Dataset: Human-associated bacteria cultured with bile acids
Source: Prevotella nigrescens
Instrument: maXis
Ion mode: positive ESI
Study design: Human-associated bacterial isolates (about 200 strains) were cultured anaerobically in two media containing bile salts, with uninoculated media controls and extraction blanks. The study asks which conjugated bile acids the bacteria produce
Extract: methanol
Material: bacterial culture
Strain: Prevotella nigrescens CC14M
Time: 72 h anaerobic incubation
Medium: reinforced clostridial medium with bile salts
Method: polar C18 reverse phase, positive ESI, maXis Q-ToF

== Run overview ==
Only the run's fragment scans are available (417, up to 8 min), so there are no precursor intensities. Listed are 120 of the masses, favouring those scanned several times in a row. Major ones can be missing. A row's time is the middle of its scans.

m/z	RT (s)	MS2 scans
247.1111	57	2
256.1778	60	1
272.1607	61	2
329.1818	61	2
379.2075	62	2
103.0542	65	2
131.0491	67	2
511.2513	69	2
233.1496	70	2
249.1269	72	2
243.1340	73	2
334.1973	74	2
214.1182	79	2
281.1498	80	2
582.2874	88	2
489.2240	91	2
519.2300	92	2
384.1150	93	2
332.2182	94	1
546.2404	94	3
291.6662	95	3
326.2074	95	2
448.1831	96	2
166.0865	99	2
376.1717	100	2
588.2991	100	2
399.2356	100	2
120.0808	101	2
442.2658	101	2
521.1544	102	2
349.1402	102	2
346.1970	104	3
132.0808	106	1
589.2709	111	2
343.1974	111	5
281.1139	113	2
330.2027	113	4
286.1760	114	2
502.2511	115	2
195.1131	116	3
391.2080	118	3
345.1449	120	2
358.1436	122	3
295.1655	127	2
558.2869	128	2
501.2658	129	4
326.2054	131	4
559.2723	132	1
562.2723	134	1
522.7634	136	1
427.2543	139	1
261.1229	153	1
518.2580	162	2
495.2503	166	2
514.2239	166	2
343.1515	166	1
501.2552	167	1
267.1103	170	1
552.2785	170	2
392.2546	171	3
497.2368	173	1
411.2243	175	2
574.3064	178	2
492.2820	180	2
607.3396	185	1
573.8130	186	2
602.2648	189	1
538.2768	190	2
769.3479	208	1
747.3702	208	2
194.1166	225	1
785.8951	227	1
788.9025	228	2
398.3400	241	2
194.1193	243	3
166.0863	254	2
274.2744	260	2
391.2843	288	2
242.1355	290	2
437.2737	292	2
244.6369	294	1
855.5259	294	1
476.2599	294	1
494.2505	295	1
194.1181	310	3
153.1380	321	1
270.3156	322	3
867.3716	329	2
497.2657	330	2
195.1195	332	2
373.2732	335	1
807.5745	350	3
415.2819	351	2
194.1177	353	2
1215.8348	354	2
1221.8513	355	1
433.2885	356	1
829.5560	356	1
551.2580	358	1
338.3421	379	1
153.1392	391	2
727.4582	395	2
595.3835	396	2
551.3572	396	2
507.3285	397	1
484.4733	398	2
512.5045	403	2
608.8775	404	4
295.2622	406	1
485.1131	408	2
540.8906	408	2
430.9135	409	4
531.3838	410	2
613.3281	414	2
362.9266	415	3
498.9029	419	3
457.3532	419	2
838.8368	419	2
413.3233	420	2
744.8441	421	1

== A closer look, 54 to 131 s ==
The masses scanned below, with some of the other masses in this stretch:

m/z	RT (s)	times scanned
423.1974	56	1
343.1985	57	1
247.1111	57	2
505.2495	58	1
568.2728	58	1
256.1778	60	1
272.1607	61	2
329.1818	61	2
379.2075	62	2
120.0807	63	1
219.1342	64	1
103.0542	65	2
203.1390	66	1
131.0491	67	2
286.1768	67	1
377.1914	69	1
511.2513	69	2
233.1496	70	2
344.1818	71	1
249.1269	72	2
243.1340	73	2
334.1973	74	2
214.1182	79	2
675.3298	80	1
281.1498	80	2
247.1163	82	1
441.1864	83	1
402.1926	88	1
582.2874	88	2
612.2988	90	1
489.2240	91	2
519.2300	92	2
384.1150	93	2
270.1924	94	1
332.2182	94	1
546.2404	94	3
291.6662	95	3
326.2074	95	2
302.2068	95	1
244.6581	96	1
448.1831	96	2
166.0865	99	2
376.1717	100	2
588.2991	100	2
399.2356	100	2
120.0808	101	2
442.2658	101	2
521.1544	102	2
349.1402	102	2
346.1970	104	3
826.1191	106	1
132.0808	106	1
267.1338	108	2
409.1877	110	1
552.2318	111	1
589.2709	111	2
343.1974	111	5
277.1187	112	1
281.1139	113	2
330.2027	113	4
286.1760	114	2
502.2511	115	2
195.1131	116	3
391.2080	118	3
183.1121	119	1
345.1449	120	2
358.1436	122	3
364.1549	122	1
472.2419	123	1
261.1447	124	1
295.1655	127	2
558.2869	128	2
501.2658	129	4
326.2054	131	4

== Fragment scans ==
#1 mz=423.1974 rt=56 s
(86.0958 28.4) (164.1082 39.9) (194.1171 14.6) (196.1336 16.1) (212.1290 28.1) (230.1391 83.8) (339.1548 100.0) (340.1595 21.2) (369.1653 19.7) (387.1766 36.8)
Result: C17H31N2O10+; most likely C17H30N2O10 as [M+H]+. No structure assigned. Class: Carboxylic acids and derivatives.
Chance of each structure for C17H30N2O10 [M+H]+:
  0.14 N-Fructosyl isoleucylglutamate, CCC(C)C(NCC1(O)OCC(O)C(O)C1O)C(=O)NC(CCC(=O)O)C(=O)O
  0.10 CC(C)CC(NCC(=O)C(O)C(O)C(O)CO)C(=O)NC(CCC(=O)O)C(=O)O (in silico)
  0.76 not listed
Peak formulas, by exact mass:
  m/z 387.1766 C17H27N2O8+ (loss of 2 H2O)
  m/z 369.1653 C17H25N2O7+ (loss of 3 H2O)
  m/z 339.1548 C16H23N2O6+
  m/z 230.1391 C11H20NO4+
  m/z 212.1290 C11H18NO3+
  m/z 196.1336 C11H18NO2+
  m/z 194.1171 C11H16NO2+
  m/z 86.0958 C5H12N+

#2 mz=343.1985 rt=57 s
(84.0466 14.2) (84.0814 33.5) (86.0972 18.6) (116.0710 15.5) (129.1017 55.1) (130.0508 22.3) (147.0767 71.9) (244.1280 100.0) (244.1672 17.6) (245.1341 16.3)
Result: C15H27N4O5+; most likely C15H26N4O5 as [M+H]+. No structure assigned.
Chance of each structure for C15H26N4O5 [M+H]+:
  0.53 Val-Pro-Gln, CC(C)C(N)C(=O)N1CCCC1C(=O)NC(CCC(N)=O)C(=O)O
  0.47 not listed
Peak formulas, by exact mass:
  m/z 244.1280 C10H18N3O4+ (loss of C5H9NO)
  m/z 147.0767 C5H11N2O3+
  m/z 130.0508 C5H8NO3+
  m/z 129.1017 C6H13N2O+
  m/z 116.0710 C5H10NO2+
  m/z 86.0972 C5H12N+
  m/z 84.0814 C5H10N+

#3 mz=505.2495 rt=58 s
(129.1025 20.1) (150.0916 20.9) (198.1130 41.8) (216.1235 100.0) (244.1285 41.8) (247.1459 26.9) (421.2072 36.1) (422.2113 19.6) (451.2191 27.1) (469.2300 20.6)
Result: C21H37N4O10+; most likely C21H36N4O10 as [M+H]+. No structure assigned. Class: Carboxylic acids and derivatives.
Chance of each structure for C21H36N4O10 [M+H]+:
  0.05 CC(C)C(NCC(=O)C(O)C(O)C(O)CO)C(=O)N1CCCC1C(=O)NC(CCC(N)=O)C(=O)O (in silico)
  0.05 CC(C)C(NCC1(O)OCC(O)C(O)C1O)C(=O)N1CCCC1C(=O)NC(CCC(N)=O)C(=O)O (in silico)
  0.90 not listed
Peak formulas, by exact mass:
  m/z 469.2300 C21H33N4O8+ (loss of 2 H2O)
  m/z 451.2191 C21H31N4O7+ (loss of 3 H2O)
  m/z 422.2113 C17H32N3O9+ (loss of C4H5NO)
  m/z 244.1285 C10H18N3O4+
  m/z 216.1235 C10H18NO4+
  m/z 198.1130 C10H16NO3+
  m/z 150.0916 C9H12NO+
  m/z 129.1025 C6H13N2O+

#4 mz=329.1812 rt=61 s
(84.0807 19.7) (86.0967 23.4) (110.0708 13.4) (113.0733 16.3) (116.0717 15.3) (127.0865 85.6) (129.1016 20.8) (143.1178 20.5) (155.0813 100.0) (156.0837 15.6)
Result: C14H25N4O5+; most likely C14H24N4O5 as [M+H]+. No structure assigned. Class: Polypeptides.
Chance of each structure for C14H24N4O5 [M+H]+:
  0.13 CC(C)C(NC(=O)C1CCCN1C(=O)CN)C(=O)NCC(=O)O (in silico)
  0.87 not listed
Peak formulas, by exact mass:
  m/z 155.0813 C7H11N2O2+
  m/z 143.1178 C7H15N2O+
  m/z 129.1016 C6H13N2O+
  m/z 127.0865 C6H11N2O+
  m/z 110.0708 C5H8N3+
  m/z 86.0967 C5H12N+
  m/z 84.0807 C5H10N+

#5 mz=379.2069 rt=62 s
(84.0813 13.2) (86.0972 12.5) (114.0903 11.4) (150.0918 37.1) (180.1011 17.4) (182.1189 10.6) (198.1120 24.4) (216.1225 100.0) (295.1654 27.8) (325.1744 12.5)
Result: C16H31N2O8+; most likely C16H30N2O8 as [M+H]+. No structure assigned. Class: Carboxylic acids and derivatives.
Chance of each structure for C16H30N2O8 [M+H]+:
  0.10 CC(C)C(NC(=O)C(NCC(=O)C(O)C(O)C(O)CO)C(C)C)C(=O)O (in silico)
  0.04 CC(C)C(NC(=O)C(NCC1(O)OCC(O)C(O)C1O)C(C)C)C(=O)O (in silico)
  0.86 not listed
Peak formulas, by exact mass:
  m/z 325.1744 C16H25N2O5+ (loss of 3 H2O)
  m/z 295.1654 C15H23N2O4+
  m/z 216.1225 C10H18NO4+
  m/z 198.1120 C10H16NO3+
  m/z 180.1011 C10H14NO2+
  m/z 150.0918 C9H12NO+
  m/z 86.0972 C5H12N+
  m/z 84.0813 C5H10N+

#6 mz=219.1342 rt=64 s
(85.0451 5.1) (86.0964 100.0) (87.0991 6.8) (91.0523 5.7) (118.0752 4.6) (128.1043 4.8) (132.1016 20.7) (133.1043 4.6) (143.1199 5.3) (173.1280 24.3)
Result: C9H19N2O4+; most likely C9H18N2O4 as [M+H]+. No structure assigned. Class: Carboxylic acids and derivatives.
Peak formulas, by exact mass:
  m/z 173.1280 C8H17N2O2+ (loss of CH2O2)
  m/z 132.1016 C6H14NO2+ (loss of C3H5NO2)
  m/z 86.0964 C5H12N+

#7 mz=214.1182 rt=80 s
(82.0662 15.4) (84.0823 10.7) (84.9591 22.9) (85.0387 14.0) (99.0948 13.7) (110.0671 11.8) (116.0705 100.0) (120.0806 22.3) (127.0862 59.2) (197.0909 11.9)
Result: C9H16N3O3+; most likely C9H15N3O3 as [M+H]+. No structure assigned.
Peak formulas, by exact mass:
  m/z 197.0909 C9H13N2O3+ (loss of NH3)
  m/z 127.0862 C6H11N2O+ (loss of C3H5NO2)
  m/z 120.0806 C8H10N+ (loss of CH6N2O3)
  m/z 116.0705 C5H10NO2+ (loss of C4H6N2O)
  m/z 85.0387 C3H5N2O+

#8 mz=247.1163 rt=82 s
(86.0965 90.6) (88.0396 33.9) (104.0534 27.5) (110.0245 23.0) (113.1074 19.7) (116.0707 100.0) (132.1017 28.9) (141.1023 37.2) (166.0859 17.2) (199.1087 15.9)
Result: Low-mass fragments fit 141.1023 C7H13N2O+, 116.0707 C5H10NO2+, 113.1074 C6H13N2+, 110.0245 C5H4NO2+, 88.0396 C3H6NO2+, 86.0965 C5H12N+. Often a marker: 86.0965 (leucine or isoleucine immonium); isomers are possible.

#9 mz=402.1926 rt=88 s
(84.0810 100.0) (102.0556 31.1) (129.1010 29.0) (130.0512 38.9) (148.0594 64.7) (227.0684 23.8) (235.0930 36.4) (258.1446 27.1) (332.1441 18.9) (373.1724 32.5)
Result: Low-mass fragments fit 102.0556 C4H8NO2+, 84.0810 C5H10N+. Often a marker: 84.0810 (lysine or pipecolate immonium); isomers are possible.

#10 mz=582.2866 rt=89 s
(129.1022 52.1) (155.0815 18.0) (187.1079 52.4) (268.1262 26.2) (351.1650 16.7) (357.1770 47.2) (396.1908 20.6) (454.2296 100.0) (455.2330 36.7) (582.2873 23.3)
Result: C25H40N7O9+; most likely C25H39N7O9 as [M+H]+. No structure assigned.
Chance of each structure for C25H39N7O9 [M+H]+:
  0.16 CC(N)C(=O)NCC(=O)N1CCCC1C(=O)N1CC(O)CC1C(=O)NCC(=O)N1CCCC1C(=O)NC(C)C(=O)O (in silico)
  0.84 not listed
Peak formulas, by exact mass:
  m/z 582.2873 precursor
  m/z 454.2296 C20H32N5O7+
  m/z 396.1908 C22H26N3O4+
  m/z 357.1770 C15H25N4O6+
  m/z 187.1079 C8H15N2O3+
  m/z 155.0815 C7H11N2O2+
  m/z 129.1022 C6H13N2O+

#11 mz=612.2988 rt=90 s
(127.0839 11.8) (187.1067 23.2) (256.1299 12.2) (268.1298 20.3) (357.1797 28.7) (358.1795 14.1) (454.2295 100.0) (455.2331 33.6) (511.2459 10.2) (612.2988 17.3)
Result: Best ion formula, uncertain: C26H42N7O10+.
Peak formulas, by exact mass:
  m/z 612.2988 precursor
  m/z 454.2295 C20H32N5O7+
  m/z 357.1797 C20H25N2O4+

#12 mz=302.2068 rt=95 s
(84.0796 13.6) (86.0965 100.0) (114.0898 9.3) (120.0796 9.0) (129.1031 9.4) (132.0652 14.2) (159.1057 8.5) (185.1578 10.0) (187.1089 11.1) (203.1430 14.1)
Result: The ion is C14H28N3O4+.
Chance of each structure for C14H27N3O4 [M+H]+:
  0.19 Leu-Gly-Ile, CCC(C)C(NC(=O)CNC(=O)C(N)CC(C)C)C(=O)O
  0.11 Leu-Ala-Val, CC(C)CC(N)C(=O)NC(C)C(=O)NC(C(=O)O)C(C)C
  0.10 Ile-Gly-Ile, CCC(C)C(N)C(=O)NCC(=O)NC(C(=O)O)C(C)CC
  0.08 Ile-Ala-Val, CCC(C)C(N)C(=O)NC(C)C(=O)NC(C(=O)O)C(C)C
  0.07 CC(C)CC(N)C(=O)NCC(=O)NC(CC(C)C)C(=O)O
  0.45 not listed
Peak formulas, by exact mass:
  m/z 132.0652 C5H10NO3+
  m/z 129.1031 C6H13N2O+
  m/z 86.0965 C5H12N+

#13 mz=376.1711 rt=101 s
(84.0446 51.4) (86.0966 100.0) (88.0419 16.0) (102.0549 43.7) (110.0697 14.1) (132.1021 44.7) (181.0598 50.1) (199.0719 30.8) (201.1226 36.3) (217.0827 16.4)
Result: C15H26N3O8+; most likely C15H25N3O8 as [M+H]+. No structure assigned.
Chance of each structure for C15H25N3O8 [M+H]+:
  0.17 Glu-Asp-Leu, CC(C)CC(NC(=O)C(CC(=O)O)NC(=O)C(N)CCC(=O)O)C(=O)O
  0.08 Glu-Asp-Ile, CCC(C)C(NC(=O)C(CC(=O)O)NC(=O)C(N)CCC(=O)O)C(=O)O
  0.75 not listed
Peak formulas, by exact mass:
  m/z 217.0827 C8H13N2O5+
  m/z 201.1226 C9H17N2O3+
  m/z 199.0719 C8H11N2O4+
  m/z 181.0598 C8H9N2O3+
  m/z 132.1021 C6H14NO2+
  m/z 102.0549 C4H8NO2+
  m/z 86.0966 C5H12N+
  m/z 84.0446 C4H6NO+

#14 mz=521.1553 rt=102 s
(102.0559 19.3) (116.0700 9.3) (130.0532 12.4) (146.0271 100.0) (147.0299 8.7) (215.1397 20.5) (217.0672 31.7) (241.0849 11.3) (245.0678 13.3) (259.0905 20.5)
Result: Low-mass fragments fit 116.0700 C5H10NO2+.

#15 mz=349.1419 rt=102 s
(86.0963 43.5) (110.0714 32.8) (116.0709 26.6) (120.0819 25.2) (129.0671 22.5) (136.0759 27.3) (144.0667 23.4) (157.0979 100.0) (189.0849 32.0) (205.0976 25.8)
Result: Best ion formula, uncertain: C17H21N2O6+. This scan alone may not settle the call.

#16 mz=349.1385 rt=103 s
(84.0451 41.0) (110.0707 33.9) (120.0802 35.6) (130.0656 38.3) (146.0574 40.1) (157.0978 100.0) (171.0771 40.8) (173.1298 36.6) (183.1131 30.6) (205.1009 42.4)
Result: Best ion formula, uncertain: C17H21N2O6+. This scan alone may not settle the call.
Peak formulas, by exact mass:
  m/z 205.1009 C16H13+
  m/z 183.1131 C9H15N2O2+
  m/z 171.0771 C7H11N2O3+
  m/z 157.0978 C7H13N2O2+
  m/z 130.0656 C9H8N+
  m/z 120.0802 C8H10N+
  m/z 84.0451 C4H6NO+

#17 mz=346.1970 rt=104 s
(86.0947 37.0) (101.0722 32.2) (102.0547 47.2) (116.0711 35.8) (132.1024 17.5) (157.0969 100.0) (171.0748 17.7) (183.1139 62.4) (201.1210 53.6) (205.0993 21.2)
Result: The ion is C15H28N3O6+. This scan alone may not settle the call.

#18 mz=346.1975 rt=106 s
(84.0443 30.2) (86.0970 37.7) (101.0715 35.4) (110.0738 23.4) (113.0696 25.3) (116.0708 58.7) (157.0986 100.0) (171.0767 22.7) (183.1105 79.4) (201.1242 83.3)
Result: C15H28N3O6+; most likely C15H27N3O6 as [M+H]+. No structure assigned.
Peak formulas, by exact mass:
  m/z 201.1242 C9H17N2O3+
  m/z 171.0767 C7H11N2O3+
  m/z 116.0708 C5H10NO2+
  m/z 101.0715 C4H9N2O+
  m/z 86.0970 C5H12N+
  m/z 84.0443 C4H6NO+

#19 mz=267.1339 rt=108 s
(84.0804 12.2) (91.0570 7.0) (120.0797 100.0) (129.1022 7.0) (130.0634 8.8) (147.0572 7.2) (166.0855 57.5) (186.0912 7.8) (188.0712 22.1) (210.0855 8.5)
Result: Best ion formula, uncertain: C13H19N2O4+.

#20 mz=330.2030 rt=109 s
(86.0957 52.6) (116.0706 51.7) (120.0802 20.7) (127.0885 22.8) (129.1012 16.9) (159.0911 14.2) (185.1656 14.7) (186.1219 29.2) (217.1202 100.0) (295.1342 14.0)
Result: Best ion formula, uncertain: C15H28N3O5+. This scan alone may not settle the call.
Chance of each structure for C15H27N3O5 [M+H]+:
  0.10 Ile-Thr-Pro, CCC(C)C(N)C(=O)NC(C(=O)N1CCCC1C(=O)O)C(C)O
  0.09 Ile-Pro-Thr, CCC(C)C(N)C(=O)N1CCCC1C(=O)NC(C(=O)O)C(C)O
  0.08 Leu-Pro-Thr, CC(C)CC(N)C(=O)N1CCCC1C(=O)NC(C(=O)O)C(C)O
  0.05 Leu-Thr-Pro, CC(C)CC(N)C(=O)NC(C(=O)N1CCCC1C(=O)O)C(C)O
  0.68 not listed
Peak formulas, by exact mass:
  m/z 217.1202 C12H15N3O+•
  m/z 185.1656 C10H21N2O+
  m/z 159.0911 C10H11N2+
  m/z 120.0802 C8H10N+
  m/z 116.0706 C5H10NO2+
  m/z 86.0957 C5H12N+

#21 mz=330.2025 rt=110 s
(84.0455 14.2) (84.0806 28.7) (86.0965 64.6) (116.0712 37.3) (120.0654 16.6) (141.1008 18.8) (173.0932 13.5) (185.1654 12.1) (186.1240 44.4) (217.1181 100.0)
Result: Best ion formula, uncertain: C15H28N3O5+.
Chance of each structure for C15H27N3O5 [M+H]+:
  0.15 Ile-Thr-Pro, CCC(C)C(N)C(=O)NC(C(=O)N1CCCC1C(=O)O)C(C)O
  0.12 Ile-Pro-Thr, CCC(C)C(N)C(=O)N1CCCC1C(=O)NC(C(=O)O)C(C)O
  0.11 Leu-Pro-Thr, CC(C)CC(N)C(=O)N1CCCC1C(=O)NC(C(=O)O)C(C)O
  0.07 Leu-Thr-Pro, CC(C)CC(N)C(=O)NC(C(=O)N1CCCC1C(=O)O)C(C)O
  0.55 not listed
Peak formulas, by exact mass:
  m/z 217.1181 C9H17N2O4+
  m/z 186.1240 C8H16N3O2+
  m/z 185.1654 C10H21N2O+
  m/z 120.0654 C4H10NO3+
  m/z 116.0712 C5H10NO2+
  m/z 86.0965 C5H12N+
  m/z 84.0806 C5H10N+

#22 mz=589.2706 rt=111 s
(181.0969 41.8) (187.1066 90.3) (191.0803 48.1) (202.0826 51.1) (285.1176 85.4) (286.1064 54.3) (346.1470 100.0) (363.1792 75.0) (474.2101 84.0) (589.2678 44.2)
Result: No confident match or formula.

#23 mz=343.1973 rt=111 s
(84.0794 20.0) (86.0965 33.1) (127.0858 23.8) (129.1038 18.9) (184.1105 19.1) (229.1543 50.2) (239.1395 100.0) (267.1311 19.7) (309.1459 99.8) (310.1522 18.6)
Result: Best ion formula, uncertain: C15H27N4O5+. This scan alone may not settle the call.
Peak formulas, by exact mass:
  m/z 239.1395 C12H19N2O3+
  m/z 229.1543 C11H21N2O3+
  m/z 127.0858 C6H11N2O+
  m/z 86.0965 C5H12N+

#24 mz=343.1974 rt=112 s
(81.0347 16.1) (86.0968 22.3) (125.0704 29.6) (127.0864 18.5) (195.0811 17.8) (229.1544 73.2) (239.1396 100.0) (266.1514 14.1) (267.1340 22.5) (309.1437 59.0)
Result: C15H27N4O5+; most likely C15H26N4O5 as [M+H]+. No structure assigned.
Peak formulas, by exact mass:
  m/z 267.1340 C13H19N2O4+ (loss of C2H8N2O)
  m/z 239.1396 C12H19N2O3+
  m/z 229.1544 C11H21N2O3+
  m/z 127.0864 C6H11N2O+
  m/z 125.0704 C6H9N2O+
  m/z 86.0968 C5H12N+

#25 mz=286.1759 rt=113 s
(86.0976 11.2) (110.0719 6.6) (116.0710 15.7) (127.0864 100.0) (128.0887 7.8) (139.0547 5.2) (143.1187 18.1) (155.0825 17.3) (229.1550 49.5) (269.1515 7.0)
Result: C13H24N3O4+; most likely C13H23N3O4 as [M+H]+. No structure assigned. Class: Polypeptides.
Chance of each structure for C13H23N3O4 [M+H]+:
  0.14 Gly-Pro-Ile, CCC(C)C(NC(=O)C1CCCN1C(=O)CN)C(=O)O
  0.13 Gly-Pro-Leu, CC(C)CC(NC(=O)C1CCCN1C(=O)CN)C(=O)O
  0.73 not listed
Peak formulas, by exact mass:
  m/z 229.1550 C11H21N2O3+ (loss of C2H3NO)
  m/z 143.1187 C7H15N2O+
  m/z 139.0547 C11H7+
  m/z 127.0864 C6H11N2O+
  m/z 116.0710 C5H10NO2+
  m/z 110.0719 C5H8N3+

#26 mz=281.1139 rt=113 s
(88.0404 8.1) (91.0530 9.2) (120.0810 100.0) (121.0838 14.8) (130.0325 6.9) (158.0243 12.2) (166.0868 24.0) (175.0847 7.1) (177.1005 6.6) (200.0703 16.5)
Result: Level 3: C13H16N2O5 | [M+H]+ | Asp-Phe or isomer | NC(CC(=O)O)C(O)=NC(Cc1ccccc1)C(=O)O. Compound class: Organic acids and derivatives / Carboxylic acids and derivatives.
Peak formulas, by exact mass:
  m/z 200.0703 C12H10NO2+
  m/z 166.0868 C9H12NO2+
  m/z 120.0810 C8H10N+

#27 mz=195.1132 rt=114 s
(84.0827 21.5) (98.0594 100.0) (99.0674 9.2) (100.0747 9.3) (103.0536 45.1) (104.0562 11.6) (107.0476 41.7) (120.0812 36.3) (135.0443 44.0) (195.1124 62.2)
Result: Best ion formula, uncertain: C10H15N2O2+.
Peak formulas, by exact mass:
  m/z 195.1124 precursor
  m/z 135.0443 C8H7O2+ (loss of C2H8N2)
  m/z 120.0812 C8H10N+ (loss of C2H5NO2)
  m/z 103.0536 C8H7+ (loss of C2H8N2O2)
  m/z 100.0747 C5H10NO+ (loss of C5H5NO)
  m/z 98.0594 C5H8NO+ (loss of C5H7NO)

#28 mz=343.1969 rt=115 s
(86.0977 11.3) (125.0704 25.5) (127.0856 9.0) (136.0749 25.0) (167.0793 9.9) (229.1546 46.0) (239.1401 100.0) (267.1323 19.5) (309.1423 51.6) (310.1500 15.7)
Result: C15H27N4O5+; most likely C15H26N4O5 as [M+H]+. No structure assigned.
Peak formulas, by exact mass:
  m/z 267.1323 C13H19N2O4+ (loss of C2H8N2O)
  m/z 239.1401 C12H19N2O3+
  m/z 229.1546 C11H21N2O3+
  m/z 136.0749 C8H10NO+
  m/z 127.0856 C6H11N2O+
  m/z 125.0704 C6H9N2O+

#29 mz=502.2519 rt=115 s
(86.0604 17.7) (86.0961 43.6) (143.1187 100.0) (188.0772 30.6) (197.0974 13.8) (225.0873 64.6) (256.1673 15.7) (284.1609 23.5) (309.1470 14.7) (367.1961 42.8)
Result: Low-mass fragments fit 143.1187 C7H15N2O+, 86.0961 C5H12N+, 86.0604 C4H8NO+. Often a marker: 86.0961 (leucine or isoleucine immonium); isomers are possible.

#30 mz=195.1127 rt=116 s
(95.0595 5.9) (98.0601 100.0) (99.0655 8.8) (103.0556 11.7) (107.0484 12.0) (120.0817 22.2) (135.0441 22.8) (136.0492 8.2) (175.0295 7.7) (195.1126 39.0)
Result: The ion is C10H15N2O2+.
Peak formulas, by exact mass:
  m/z 195.1126 precursor
  m/z 135.0441 C8H7O2+ (loss of C2H8N2)
  m/z 120.0817 C8H10N+ (loss of C2H5NO2)
  m/z 107.0484 C7H7O+ (loss of C3H8N2O)
  m/z 98.0601 C5H8NO+ (loss of C5H7NO)
  m/z 95.0595 C5H7N2+

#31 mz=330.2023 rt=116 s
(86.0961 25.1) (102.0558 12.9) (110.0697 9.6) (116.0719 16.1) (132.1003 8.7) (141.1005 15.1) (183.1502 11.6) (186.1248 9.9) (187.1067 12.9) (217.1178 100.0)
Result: C15H28N3O5+; most likely C15H27N3O5 as [M+H]+. No structure assigned.
Peak formulas, by exact mass:
  m/z 217.1178 C9H17N2O4+
  m/z 187.1067 C8H15N2O3+
  m/z 183.1502 C10H19N2O+
  m/z 102.0558 C4H8NO2+
  m/z 86.0961 C5H12N+

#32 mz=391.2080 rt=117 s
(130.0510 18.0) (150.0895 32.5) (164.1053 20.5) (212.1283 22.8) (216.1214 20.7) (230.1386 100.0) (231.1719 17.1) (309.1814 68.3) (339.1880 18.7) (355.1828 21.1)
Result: C17H31N2O8+; most likely C17H30N2O8 as [M+H]+. No structure assigned. This scan alone may not settle the call.
Chance of each structure for C17H30N2O8 [M+H]+:
  0.08 CC(C)CC(NCC(=O)C(O)C(O)C(O)CO)C(=O)N1CCCC1C(=O)O (in silico)
  0.03 CCC(C)C(NCC(=O)C(O)C(O)C(O)CO)C(=O)N1CCCC1C(=O)O (in silico)
  0.89 not listed
Peak formulas, by exact mass:
  m/z 309.1814 C16H25N2O4+
  m/z 230.1386 C11H20NO4+
  m/z 212.1283 C11H18NO3+

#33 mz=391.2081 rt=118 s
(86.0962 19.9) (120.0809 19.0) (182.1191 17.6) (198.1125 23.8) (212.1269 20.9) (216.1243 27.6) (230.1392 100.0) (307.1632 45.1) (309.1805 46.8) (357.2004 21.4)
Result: Best ion formula, uncertain: C17H31N2O8+. This scan alone may not settle the call.
Chance of each structure for C17H30N2O8 [M+H]+:
  0.08 CC(C)CC(NCC(=O)C(O)C(O)C(O)CO)C(=O)N1CCCC1C(=O)O (in silico)
  0.03 CCC(C)C(NCC(=O)C(O)C(O)C(O)CO)C(=O)N1CCCC1C(=O)O (in silico)
  0.89 not listed
Peak formulas, by exact mass:
  m/z 309.1805 C16H25N2O4+
  m/z 230.1392 C11H20NO4+
  m/z 216.1243 C10H18NO4+
  m/z 212.1269 C11H18NO3+
  m/z 198.1125 C10H16NO3+
  m/z 120.0809 C8H10N+
  m/z 86.0962 C5H12N+

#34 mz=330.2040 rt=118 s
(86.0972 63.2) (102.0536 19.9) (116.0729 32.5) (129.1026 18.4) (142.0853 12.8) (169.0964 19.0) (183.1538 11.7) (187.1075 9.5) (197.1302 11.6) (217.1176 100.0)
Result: Best ion formula, uncertain: C15H28N3O5+. This scan alone may not settle the call.
Chance of each structure for C15H27N3O5 [M+H]+:
  0.09 Ile-Thr-Pro, CCC(C)C(N)C(=O)NC(C(=O)N1CCCC1C(=O)O)C(C)O
  0.06 Leu-Pro-Thr, CC(C)CC(N)C(=O)N1CCCC1C(=O)NC(C(=O)O)C(C)O
  0.04 Leu-Thr-Pro, CC(C)CC(N)C(=O)NC(C(=O)N1CCCC1C(=O)O)C(C)O
  0.03 Ile-Pro-Thr, CCC(C)C(N)C(=O)N1CCCC1C(=O)NC(C(=O)O)C(C)O
  0.78 not listed
Peak formulas, by exact mass:
  m/z 217.1176 C9H17N2O4+
  m/z 187.1075 C8H15N2O3+
  m/z 169.0964 C8H13N2O2+
  m/z 142.0853 C7H12NO2+
  m/z 129.1026 C6H13N2O+
  m/z 86.0972 C5H12N+

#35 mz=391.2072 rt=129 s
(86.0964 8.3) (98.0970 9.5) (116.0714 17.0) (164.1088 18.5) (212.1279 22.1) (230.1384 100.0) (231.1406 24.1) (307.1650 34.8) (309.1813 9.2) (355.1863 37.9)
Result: C17H31N2O8+; most likely C17H30N2O8 as [M+H]+. No structure assigned. Class: Carboxylic acids and derivatives.
Chance of each structure for C17H30N2O8 [M+H]+:
  0.17 CC(C)CC(NCC(=O)C(O)C(O)C(O)CO)C(=O)N1CCCC1C(=O)O (in silico)
  0.03 CCC(C)C(NCC(=O)C(O)C(O)C(O)CO)C(=O)N1CCCC1C(=O)O (in silico)
  0.80 not listed
Peak formulas, by exact mass:
  m/z 355.1863 C17H27N2O6+ (loss of 2 H2O)
  m/z 309.1813 C16H25N2O4+
  m/z 307.1650 C16H23N2O4+
  m/z 230.1384 C11H20NO4+
  m/z 212.1279 C11H18NO3+
  m/z 116.0714 C5H10NO2+
  m/z 98.0970 C6H12N+
  m/z 86.0964 C5H12N+

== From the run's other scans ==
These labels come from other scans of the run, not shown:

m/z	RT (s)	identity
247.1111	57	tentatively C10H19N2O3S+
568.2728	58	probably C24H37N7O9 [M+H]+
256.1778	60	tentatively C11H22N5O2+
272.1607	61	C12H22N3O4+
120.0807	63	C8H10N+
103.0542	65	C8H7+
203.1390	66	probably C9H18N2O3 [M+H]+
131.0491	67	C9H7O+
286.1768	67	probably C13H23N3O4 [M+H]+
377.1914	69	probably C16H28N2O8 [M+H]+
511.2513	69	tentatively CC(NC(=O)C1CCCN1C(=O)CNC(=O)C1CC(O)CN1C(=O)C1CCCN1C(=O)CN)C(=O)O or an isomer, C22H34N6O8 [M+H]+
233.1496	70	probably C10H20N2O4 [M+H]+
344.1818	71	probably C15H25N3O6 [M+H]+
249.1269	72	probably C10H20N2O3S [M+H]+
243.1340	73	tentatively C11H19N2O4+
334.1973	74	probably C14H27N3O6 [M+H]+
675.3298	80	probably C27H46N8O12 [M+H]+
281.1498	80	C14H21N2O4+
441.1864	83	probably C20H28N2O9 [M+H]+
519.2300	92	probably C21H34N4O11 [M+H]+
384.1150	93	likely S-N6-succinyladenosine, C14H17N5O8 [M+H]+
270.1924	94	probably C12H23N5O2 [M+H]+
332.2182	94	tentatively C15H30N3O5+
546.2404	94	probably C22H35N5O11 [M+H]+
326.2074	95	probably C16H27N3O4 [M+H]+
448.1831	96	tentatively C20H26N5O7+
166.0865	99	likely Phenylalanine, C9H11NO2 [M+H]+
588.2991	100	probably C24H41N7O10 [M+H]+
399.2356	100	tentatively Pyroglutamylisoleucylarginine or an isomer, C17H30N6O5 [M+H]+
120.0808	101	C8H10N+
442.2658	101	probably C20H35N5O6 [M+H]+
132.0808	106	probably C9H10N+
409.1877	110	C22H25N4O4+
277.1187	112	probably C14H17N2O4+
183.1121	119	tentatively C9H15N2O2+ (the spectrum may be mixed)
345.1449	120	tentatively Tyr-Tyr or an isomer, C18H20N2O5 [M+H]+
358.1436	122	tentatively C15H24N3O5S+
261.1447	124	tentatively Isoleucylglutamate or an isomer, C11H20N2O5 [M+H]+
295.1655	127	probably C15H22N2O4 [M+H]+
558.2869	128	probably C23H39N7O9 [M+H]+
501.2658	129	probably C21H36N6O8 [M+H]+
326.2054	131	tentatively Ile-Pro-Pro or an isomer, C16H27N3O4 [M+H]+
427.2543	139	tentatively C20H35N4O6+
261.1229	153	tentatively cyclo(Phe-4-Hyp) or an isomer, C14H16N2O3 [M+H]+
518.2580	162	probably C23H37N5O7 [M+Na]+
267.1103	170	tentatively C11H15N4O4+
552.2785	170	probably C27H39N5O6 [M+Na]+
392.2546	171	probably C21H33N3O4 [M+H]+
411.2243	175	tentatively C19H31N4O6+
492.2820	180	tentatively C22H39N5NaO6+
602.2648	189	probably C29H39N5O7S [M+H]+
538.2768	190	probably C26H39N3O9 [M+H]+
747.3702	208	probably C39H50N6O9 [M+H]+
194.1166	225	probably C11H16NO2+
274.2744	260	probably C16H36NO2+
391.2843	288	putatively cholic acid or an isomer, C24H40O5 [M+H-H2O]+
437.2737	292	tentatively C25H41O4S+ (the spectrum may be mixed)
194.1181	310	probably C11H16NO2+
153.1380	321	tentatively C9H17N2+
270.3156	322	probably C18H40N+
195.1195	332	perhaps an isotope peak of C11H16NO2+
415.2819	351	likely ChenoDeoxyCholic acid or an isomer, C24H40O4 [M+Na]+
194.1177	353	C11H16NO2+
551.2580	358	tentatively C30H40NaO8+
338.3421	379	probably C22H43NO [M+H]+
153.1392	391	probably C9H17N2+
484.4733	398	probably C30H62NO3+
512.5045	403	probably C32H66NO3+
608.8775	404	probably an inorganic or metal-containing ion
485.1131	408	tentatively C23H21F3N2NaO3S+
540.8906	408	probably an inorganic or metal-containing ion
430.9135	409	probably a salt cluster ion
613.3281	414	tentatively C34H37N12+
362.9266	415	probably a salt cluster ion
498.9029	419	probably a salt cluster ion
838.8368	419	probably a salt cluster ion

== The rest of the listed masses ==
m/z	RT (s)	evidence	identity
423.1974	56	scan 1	probably C17H30N2O10 [M+H]+
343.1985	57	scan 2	probably C15H26N4O5 [M+H]+
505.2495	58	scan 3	probably C21H36N4O10 [M+H]+
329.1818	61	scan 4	probably C14H24N4O5 [M+H]+
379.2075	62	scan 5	probably C16H30N2O8 [M+H]+
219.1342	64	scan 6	probably C9H18N2O4 [M+H]+
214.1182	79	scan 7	probably C9H15N3O3 [M+H]+
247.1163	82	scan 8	not assigned
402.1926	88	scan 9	not assigned
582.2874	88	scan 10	probably C25H39N7O9 [M+H]+
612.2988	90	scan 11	tentatively C26H42N7O10+
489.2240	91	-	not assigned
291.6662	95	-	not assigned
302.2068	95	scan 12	C14H28N3O4+
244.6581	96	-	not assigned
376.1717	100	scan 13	probably C15H25N3O8 [M+H]+
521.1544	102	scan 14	not assigned
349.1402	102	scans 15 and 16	tentatively C17H21N2O6+
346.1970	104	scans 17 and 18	probably C15H27N3O6 [M+H]+
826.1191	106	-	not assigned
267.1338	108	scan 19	tentatively C13H19N2O4+
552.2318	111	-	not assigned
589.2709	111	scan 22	not assigned
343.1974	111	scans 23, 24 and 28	probably C15H26N4O5 [M+H]+
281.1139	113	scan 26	tentatively Asp-Phe or an isomer, C13H16N2O5 [M+H]+
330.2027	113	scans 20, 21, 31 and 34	probably C15H27N3O5 [M+H]+
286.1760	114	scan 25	probably C13H23N3O4 [M+H]+
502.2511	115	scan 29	not assigned
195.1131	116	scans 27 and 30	tentatively C10H15N2O2+
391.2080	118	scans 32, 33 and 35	probably C17H30N2O8 [M+H]+
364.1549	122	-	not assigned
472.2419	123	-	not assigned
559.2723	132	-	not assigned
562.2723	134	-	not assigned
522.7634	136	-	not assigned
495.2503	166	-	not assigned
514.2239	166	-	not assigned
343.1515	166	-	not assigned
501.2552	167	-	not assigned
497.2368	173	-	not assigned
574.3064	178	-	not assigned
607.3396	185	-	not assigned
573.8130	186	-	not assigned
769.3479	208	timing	probably [M+Na]+ of the molecule that gives 747.3702 (C39H50N6O9)
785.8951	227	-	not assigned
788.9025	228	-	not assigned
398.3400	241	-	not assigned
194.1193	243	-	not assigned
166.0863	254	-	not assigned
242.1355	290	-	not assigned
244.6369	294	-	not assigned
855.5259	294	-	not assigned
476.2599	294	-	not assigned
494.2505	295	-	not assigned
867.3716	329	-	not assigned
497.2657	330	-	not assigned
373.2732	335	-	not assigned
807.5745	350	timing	probably [2M+Na]+ of the molecule that gives 415.2819 (likely ChenoDeoxyCholic acid or an isomer)
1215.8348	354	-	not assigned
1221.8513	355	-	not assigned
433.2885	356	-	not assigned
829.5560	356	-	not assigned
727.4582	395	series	likely a PEG-type polymer or detergent, one of a series 44.026 Da apart in neutral mass
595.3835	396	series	likely a PEG-type polymer or detergent, one of a series 44.026 Da apart in neutral mass
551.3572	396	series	likely a PEG-type polymer or detergent, one of a series 44.026 Da apart in neutral mass
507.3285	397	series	likely a PEG-type polymer or detergent, one of a series 44.026 Da apart in neutral mass
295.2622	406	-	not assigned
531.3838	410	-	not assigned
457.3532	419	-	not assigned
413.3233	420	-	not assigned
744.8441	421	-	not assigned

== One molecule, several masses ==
- At 208 s, 2 masses probably come from one molecule, C39H50N6O9: 747.3702 [M+H]+ and 769.3479 [M+Na]+.
- At 351 s, 2 masses probably come from one molecule, likely ChenoDeoxyCholic acid or an isomer (C24H40O4): 415.2819 [M+Na]+ and 807.5745 [2M+Na]+.